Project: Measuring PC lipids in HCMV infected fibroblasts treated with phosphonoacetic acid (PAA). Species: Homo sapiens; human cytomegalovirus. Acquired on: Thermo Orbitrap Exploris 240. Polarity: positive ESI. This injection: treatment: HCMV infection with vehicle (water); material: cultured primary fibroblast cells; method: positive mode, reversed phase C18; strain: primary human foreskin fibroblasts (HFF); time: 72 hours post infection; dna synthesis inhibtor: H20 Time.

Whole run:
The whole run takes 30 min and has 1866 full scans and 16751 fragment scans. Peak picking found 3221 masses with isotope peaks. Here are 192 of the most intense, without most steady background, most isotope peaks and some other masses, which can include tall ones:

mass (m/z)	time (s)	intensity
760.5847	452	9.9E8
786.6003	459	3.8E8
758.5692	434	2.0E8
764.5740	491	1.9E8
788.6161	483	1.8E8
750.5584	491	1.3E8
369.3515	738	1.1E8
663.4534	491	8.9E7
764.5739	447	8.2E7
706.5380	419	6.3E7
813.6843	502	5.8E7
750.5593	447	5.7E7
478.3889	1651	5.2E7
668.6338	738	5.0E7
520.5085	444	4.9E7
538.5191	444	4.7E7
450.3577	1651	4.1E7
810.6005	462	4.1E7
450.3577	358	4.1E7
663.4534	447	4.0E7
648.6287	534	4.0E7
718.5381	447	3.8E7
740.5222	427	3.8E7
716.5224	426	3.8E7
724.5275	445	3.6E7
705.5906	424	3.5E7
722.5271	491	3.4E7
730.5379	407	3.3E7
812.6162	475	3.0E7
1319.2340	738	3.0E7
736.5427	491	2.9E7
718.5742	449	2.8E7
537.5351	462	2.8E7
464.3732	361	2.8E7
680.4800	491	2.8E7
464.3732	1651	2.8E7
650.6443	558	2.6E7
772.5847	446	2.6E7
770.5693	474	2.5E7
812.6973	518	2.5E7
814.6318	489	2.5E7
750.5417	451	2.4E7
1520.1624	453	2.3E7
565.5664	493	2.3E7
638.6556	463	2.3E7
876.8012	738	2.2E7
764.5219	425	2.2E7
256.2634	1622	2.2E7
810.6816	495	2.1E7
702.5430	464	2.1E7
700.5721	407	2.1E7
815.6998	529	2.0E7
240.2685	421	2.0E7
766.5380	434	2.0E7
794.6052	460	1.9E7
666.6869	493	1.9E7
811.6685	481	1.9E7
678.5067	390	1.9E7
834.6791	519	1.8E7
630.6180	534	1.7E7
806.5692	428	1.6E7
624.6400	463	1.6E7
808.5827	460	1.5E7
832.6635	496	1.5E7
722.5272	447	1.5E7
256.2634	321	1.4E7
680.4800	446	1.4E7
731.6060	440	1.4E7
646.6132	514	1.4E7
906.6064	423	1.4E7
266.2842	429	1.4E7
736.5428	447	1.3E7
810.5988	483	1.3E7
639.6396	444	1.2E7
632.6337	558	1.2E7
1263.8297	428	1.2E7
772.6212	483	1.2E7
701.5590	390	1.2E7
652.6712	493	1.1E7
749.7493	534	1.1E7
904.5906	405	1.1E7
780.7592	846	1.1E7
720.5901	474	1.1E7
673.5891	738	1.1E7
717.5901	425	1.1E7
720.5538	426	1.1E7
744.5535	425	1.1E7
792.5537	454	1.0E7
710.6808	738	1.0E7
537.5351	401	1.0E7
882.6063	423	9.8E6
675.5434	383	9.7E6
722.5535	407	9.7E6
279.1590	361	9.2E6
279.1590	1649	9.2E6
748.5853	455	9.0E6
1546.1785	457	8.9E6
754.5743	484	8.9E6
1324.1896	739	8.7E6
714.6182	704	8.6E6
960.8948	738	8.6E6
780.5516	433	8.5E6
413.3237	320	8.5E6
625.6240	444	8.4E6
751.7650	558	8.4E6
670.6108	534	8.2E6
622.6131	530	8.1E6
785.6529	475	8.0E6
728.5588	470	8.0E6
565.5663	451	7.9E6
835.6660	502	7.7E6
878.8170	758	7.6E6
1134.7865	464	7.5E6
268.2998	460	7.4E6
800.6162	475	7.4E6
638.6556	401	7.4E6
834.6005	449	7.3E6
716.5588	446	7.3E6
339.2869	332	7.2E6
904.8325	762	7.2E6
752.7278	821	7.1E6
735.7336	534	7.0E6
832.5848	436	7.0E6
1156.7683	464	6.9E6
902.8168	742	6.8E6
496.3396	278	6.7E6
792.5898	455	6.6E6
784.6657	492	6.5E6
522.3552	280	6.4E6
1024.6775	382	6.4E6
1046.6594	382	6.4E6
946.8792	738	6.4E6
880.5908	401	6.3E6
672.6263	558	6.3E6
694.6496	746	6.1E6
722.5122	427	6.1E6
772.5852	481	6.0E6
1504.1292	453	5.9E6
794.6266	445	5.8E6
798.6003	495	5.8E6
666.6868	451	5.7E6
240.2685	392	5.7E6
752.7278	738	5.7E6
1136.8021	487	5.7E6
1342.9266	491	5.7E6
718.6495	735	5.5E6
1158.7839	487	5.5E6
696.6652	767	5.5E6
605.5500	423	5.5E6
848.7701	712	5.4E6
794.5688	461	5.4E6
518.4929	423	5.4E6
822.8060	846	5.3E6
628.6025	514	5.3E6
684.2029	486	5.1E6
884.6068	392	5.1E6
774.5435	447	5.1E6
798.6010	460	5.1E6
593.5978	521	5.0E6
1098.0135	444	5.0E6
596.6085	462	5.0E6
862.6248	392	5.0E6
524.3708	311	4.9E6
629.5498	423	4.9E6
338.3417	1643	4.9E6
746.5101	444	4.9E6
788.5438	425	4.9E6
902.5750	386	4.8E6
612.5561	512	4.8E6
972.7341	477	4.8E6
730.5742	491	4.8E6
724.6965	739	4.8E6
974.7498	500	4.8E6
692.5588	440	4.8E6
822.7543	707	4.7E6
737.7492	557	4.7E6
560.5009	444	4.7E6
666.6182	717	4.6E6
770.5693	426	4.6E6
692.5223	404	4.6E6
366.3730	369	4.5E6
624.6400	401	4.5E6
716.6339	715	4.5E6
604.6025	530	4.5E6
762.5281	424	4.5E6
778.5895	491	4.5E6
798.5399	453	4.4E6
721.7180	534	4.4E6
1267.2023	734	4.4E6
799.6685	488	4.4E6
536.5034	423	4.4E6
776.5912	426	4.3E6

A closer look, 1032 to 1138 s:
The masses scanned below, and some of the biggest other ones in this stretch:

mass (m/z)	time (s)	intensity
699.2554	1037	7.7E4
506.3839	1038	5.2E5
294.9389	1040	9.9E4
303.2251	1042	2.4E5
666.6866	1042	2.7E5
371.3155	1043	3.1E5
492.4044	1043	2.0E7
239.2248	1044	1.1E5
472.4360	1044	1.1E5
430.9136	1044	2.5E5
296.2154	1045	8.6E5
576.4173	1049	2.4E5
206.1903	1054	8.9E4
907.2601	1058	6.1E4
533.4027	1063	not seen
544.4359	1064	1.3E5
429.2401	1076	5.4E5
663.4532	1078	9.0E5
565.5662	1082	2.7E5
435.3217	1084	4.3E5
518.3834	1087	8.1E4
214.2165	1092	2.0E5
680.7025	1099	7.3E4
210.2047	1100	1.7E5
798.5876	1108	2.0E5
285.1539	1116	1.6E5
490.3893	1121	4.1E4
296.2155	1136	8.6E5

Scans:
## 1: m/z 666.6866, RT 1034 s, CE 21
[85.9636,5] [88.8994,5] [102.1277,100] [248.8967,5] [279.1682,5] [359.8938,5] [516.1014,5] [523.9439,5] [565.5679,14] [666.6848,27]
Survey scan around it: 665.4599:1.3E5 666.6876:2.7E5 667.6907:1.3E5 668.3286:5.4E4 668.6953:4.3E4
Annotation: Candidate ion formulas, none certain: C42H88N3O2+ 0.21.

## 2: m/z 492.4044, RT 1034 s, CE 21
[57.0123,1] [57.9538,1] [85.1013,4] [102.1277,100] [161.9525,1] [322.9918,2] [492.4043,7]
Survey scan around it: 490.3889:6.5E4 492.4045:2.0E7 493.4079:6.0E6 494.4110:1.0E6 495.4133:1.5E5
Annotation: Best ion formula, uncertain: C30H54NO4+. This scan alone may not settle the call.
Fragment ions: 492.4043 C30H54NO4+ (precursor); 85.1013 C6H13+

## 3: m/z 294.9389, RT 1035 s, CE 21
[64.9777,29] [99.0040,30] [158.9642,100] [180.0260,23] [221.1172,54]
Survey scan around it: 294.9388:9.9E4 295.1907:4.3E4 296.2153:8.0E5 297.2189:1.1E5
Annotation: Likely salt cluster ion. This scan alone may not settle the call.

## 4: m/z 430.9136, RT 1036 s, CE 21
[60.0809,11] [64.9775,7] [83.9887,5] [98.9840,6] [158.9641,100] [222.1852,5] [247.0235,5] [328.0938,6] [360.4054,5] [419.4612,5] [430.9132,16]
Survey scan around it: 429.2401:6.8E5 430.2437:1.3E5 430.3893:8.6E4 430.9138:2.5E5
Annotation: Likely salt cluster ion. This scan alone may not settle the call.

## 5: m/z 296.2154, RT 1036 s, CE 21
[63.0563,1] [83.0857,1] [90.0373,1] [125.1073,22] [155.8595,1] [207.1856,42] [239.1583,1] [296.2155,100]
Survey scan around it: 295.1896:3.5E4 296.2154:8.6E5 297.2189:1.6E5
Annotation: Candidate ion formulas, none certain: C16H30N3S+ 0.86. Top candidate: [M+H]+ of C16H29N3S. If C16H30N3S+: fragment formulas: 207.1856 C13H23N2+, 125.1073 C7H13N2+.

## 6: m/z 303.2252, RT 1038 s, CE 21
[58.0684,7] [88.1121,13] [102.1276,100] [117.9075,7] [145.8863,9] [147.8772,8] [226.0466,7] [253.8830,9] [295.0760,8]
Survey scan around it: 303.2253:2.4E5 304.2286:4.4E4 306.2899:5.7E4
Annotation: No confident match or formula.

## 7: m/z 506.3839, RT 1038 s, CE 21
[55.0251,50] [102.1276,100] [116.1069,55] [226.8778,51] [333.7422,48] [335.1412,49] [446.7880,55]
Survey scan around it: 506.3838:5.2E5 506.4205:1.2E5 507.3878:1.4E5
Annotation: Best ion formula, uncertain: C30H52NO5+. Some main peaks are unassigned, so the spectrum may be mixed.

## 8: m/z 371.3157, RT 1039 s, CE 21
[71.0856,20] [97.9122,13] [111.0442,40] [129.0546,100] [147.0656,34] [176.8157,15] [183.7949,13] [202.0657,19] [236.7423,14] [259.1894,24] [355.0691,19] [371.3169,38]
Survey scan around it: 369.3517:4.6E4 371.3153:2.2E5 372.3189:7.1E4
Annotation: Likely Di(2-ethylhexyl) adipate, CCCCC(CC)COC(=O)CCCCC(=O)OCC(CC)CCCC (C22H42O4, [M+H]+). Likely class: Fatty Acyls.
Fragment ions: 371.3169 C22H43O4+ (precursor); 259.1894 C14H27O4+ (*OC(=O)CCCCC(=O)OCC(CC)CCCC); 147.0656 C6H11O4+; 129.0546 C6H9O3+; 111.0442 C6H7O2+; 71.0856 C5H11+
Chance of each structure for C22H42O4 [M+H]+: Di(2-ethylhexyl) adipate, CCCCC(CC)COC(=O)CCCCC(=O)OCC(CC)CCCC, p=0.87; Dioctyl adipate, CCCCCCCCOC(=O)CCCCC(=O)OCCCCCCCC, p=0.03; other, p=0.10

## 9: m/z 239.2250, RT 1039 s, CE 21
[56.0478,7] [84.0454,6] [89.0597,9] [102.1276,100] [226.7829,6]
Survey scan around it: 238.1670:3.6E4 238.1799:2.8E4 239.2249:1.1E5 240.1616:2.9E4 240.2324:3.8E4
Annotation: Not annotated.

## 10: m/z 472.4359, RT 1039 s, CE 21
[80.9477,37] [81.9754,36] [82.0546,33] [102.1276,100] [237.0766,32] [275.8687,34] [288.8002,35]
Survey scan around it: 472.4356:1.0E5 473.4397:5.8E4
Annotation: Best ion formula, uncertain: C28H58NO4+. This scan alone may not settle the call. Some main peaks are unassigned, so the spectrum may be mixed.

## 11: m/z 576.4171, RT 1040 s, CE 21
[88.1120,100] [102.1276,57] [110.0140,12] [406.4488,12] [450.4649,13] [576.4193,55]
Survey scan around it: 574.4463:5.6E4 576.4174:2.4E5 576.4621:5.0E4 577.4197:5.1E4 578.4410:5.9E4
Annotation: Unassigned.

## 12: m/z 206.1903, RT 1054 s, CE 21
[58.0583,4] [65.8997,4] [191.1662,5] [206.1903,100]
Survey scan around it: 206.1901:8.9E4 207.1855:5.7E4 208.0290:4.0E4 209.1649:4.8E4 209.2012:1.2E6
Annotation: Best ion formula, uncertain: C14H24N+.

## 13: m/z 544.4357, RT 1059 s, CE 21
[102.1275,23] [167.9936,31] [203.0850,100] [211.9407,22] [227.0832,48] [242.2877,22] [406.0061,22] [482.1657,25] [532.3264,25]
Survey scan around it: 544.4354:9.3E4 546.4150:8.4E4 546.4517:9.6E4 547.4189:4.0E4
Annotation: Best ion formula, uncertain: C34H58NO4+.

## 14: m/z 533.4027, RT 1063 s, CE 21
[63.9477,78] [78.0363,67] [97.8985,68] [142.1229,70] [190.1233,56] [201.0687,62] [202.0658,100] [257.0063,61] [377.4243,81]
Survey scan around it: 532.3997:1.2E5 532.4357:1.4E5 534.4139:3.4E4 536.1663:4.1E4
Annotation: Best ion formula, uncertain: C32H54NO5+. The selected precursor is its M+1 isotope peak.

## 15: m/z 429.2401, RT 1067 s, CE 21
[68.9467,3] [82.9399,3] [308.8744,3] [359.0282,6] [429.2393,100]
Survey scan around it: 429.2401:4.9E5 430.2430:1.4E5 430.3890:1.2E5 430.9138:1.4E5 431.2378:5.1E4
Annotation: Likely siloxane background ion. This scan alone may not settle the call.

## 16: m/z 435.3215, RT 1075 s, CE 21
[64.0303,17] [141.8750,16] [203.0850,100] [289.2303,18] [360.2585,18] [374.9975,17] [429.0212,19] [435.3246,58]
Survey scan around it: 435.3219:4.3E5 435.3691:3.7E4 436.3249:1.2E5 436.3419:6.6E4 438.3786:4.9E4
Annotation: Candidate ion formulas, none certain: C25H43N2O4+ 0.41.

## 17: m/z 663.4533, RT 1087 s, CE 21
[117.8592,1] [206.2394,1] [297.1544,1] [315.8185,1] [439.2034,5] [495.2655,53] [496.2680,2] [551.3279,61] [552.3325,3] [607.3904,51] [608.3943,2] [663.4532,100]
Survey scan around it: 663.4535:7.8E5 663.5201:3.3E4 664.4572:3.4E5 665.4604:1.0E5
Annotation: Likely Tris(2,4-di-tert-butylphenyl)phosphate, CC(C)(C)c1ccc(OP(=O)(Oc2ccc(C(C)(C)C)cc2C(C)(C)C)Oc2ccc(C(C)(C)C)cc2C(C)(C)C)c(C(C)(C)C)c1 (C42H63O4P, [M+H]+). Likely class: Organic phosphoric acids and derivatives.
Fragment ions: 663.4532 C42H64O4P+ (precursor); 607.3904 C38H56O4P+ (C4H8 lost); 551.3279 C34H48O4P+; 495.2655 C30H40O4P+; 439.2034 C26H32O4P+
Chance of each structure for C42H63O4P [M+H]+: Tris(2,4-di-tert-butylphenyl)phosphate, CC(C)(C)c1ccc(OP(=O)(Oc2ccc(C(C)(C)C)cc2C(C)(C)C)Oc2ccc(C(C)(C)C)cc2C(C)(C)C)c(C(C)(C)C)c1, p=0.81; other, p=0.19

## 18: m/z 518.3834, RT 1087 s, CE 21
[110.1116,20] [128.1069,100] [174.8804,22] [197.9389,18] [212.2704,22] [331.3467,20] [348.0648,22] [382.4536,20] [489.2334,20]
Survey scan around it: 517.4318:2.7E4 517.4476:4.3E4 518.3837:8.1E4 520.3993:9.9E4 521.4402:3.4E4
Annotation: Best ion formula, uncertain: C31H52NO5+. This scan alone may not settle the call. Some main peaks are unassigned, so the spectrum may be mixed.

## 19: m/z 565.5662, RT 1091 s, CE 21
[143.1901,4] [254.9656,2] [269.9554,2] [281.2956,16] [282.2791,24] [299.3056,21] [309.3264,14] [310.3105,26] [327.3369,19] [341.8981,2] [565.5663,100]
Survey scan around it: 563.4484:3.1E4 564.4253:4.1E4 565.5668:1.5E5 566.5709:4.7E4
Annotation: Likely N-[2-(hexadecanoylamino)ethyl]octadecanamide, CCCCCCCCCCCCCCCCCC(=O)NCCNC(=O)CCCCCCCCCCCCCCC or a close isomer (C36H72N2O2, [M+H]+).
Fragment ions: 565.5663 C36H73N2O2+ (precursor); 327.3369 C20H43N2O+; 310.3105 C20H40NO+; 309.3264 C20H41N2+; 299.3056 C18H39N2O+; 282.2791 C18H36NO+; 281.2956 C18H37N2+

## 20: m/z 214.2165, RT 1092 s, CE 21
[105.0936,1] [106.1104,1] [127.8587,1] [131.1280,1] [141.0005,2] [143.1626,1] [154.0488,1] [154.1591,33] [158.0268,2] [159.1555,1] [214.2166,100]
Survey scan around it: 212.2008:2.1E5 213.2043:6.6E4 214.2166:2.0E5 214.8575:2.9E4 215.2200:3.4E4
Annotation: Ion formula C13H28NO+; adduct and structure open. This scan alone may not settle the call.
Fragment ions: 214.2166 C13H28NO+ (precursor); 154.1591 C10H20N+ (C3H8O lost)

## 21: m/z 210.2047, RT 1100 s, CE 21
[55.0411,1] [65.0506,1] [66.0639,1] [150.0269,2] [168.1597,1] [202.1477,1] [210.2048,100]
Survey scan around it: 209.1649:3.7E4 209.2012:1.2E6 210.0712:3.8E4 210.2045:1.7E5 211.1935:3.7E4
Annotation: Best ion formula, uncertain: C13H25N2+. The selected precursor is its M+1 isotope peak.

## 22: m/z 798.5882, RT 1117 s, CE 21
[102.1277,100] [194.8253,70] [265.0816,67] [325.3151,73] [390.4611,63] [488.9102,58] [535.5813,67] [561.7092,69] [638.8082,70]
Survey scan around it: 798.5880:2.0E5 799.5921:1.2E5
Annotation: Best ion formula, uncertain: C48H80NO8+. This ion alone may not settle the call. Some main peaks are unassigned, so the spectrum may be mixed.

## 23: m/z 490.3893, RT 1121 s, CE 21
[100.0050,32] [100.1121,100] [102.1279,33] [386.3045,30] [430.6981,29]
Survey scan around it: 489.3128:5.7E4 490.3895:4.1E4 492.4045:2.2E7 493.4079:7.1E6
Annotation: Ion formula C30H52NO4+; adduct and structure open.
Fragment ions: 386.3045 C25H40NO2+; 102.1279 C6H16N+; 100.1121 C6H14N+

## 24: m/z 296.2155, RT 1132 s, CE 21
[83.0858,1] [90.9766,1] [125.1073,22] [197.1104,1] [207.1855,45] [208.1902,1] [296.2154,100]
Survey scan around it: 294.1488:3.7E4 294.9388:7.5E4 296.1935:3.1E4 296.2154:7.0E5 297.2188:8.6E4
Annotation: Formula C16H29N3S ([M+H]+), rings plus double bonds: 4. No structure assigned.
Fragment ions: 296.2154 C16H30N3S+ (precursor); 207.1855 C13H23N2+ (C3H7NS lost); 125.1073 C7H13N2+

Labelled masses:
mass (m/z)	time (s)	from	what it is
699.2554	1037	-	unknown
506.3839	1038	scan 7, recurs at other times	tentatively C30H52NO5+ (the spectrum may be mixed) (perhaps background, or a peak's tail)
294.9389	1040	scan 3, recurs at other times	probably a salt cluster ion (perhaps background, or a peak's tail)
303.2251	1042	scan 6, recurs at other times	unknown (perhaps background, or a peak's tail)
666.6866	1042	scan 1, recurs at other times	unknown (perhaps background, or a peak's tail)
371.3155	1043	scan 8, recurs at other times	likely Di(2-ethylhexyl) adipate, C22H42O4 [M+H]+, usually a lab contaminant (perhaps background, or a peak's tail)
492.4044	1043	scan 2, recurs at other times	tentatively C30H54NO4+ (perhaps background, or a peak's tail)
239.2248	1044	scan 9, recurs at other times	unknown (perhaps background, or a peak's tail)
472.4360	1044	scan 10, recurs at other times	tentatively C28H58NO4+ (the spectrum may be mixed) (perhaps background, or a peak's tail)
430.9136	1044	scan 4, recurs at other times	probably a salt cluster ion (perhaps background, or a peak's tail)
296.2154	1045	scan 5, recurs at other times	unknown (perhaps background, or a peak's tail)
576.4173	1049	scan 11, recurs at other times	unknown (perhaps background, or a peak's tail)
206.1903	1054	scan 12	tentatively C14H24N+
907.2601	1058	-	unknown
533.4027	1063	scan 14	perhaps an isotope peak of C32H54NO5+ (not in the survey scan, so doubtful)
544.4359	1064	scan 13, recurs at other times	tentatively C34H58NO4+ (perhaps background, or a peak's tail)
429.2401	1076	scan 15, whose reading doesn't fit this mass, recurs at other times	unknown (perhaps background, or a peak's tail)
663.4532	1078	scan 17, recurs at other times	likely Tris(2,4-di-tert-butylphenyl)phosphate, C42H63O4P [M+H]+, usually a lab contaminant (perhaps background, or a peak's tail)
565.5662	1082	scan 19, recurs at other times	likely N-[2-(hexadecanoylamino)ethyl]octadecanamide or an isomer, C36H72N2O2 [M+H]+, usually a lab contaminant (perhaps background, or a peak's tail)
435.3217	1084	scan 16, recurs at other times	unknown (perhaps background, or a peak's tail)
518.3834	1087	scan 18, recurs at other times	tentatively C31H52NO5+ (the spectrum may be mixed) (perhaps background, or a peak's tail)
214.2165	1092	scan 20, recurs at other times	probably C13H28NO+ (perhaps background, or a peak's tail)
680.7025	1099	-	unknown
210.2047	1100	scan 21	perhaps an isotope peak of C13H25N2+
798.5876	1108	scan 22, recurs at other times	tentatively C48H80NO8+ (the spectrum may be mixed) (perhaps background, or a peak's tail)
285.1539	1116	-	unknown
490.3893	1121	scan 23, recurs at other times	C30H52NO4+ (perhaps background, or a peak's tail)
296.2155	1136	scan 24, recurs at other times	probably C16H29N3S [M+H]+ (perhaps background, or a peak's tail)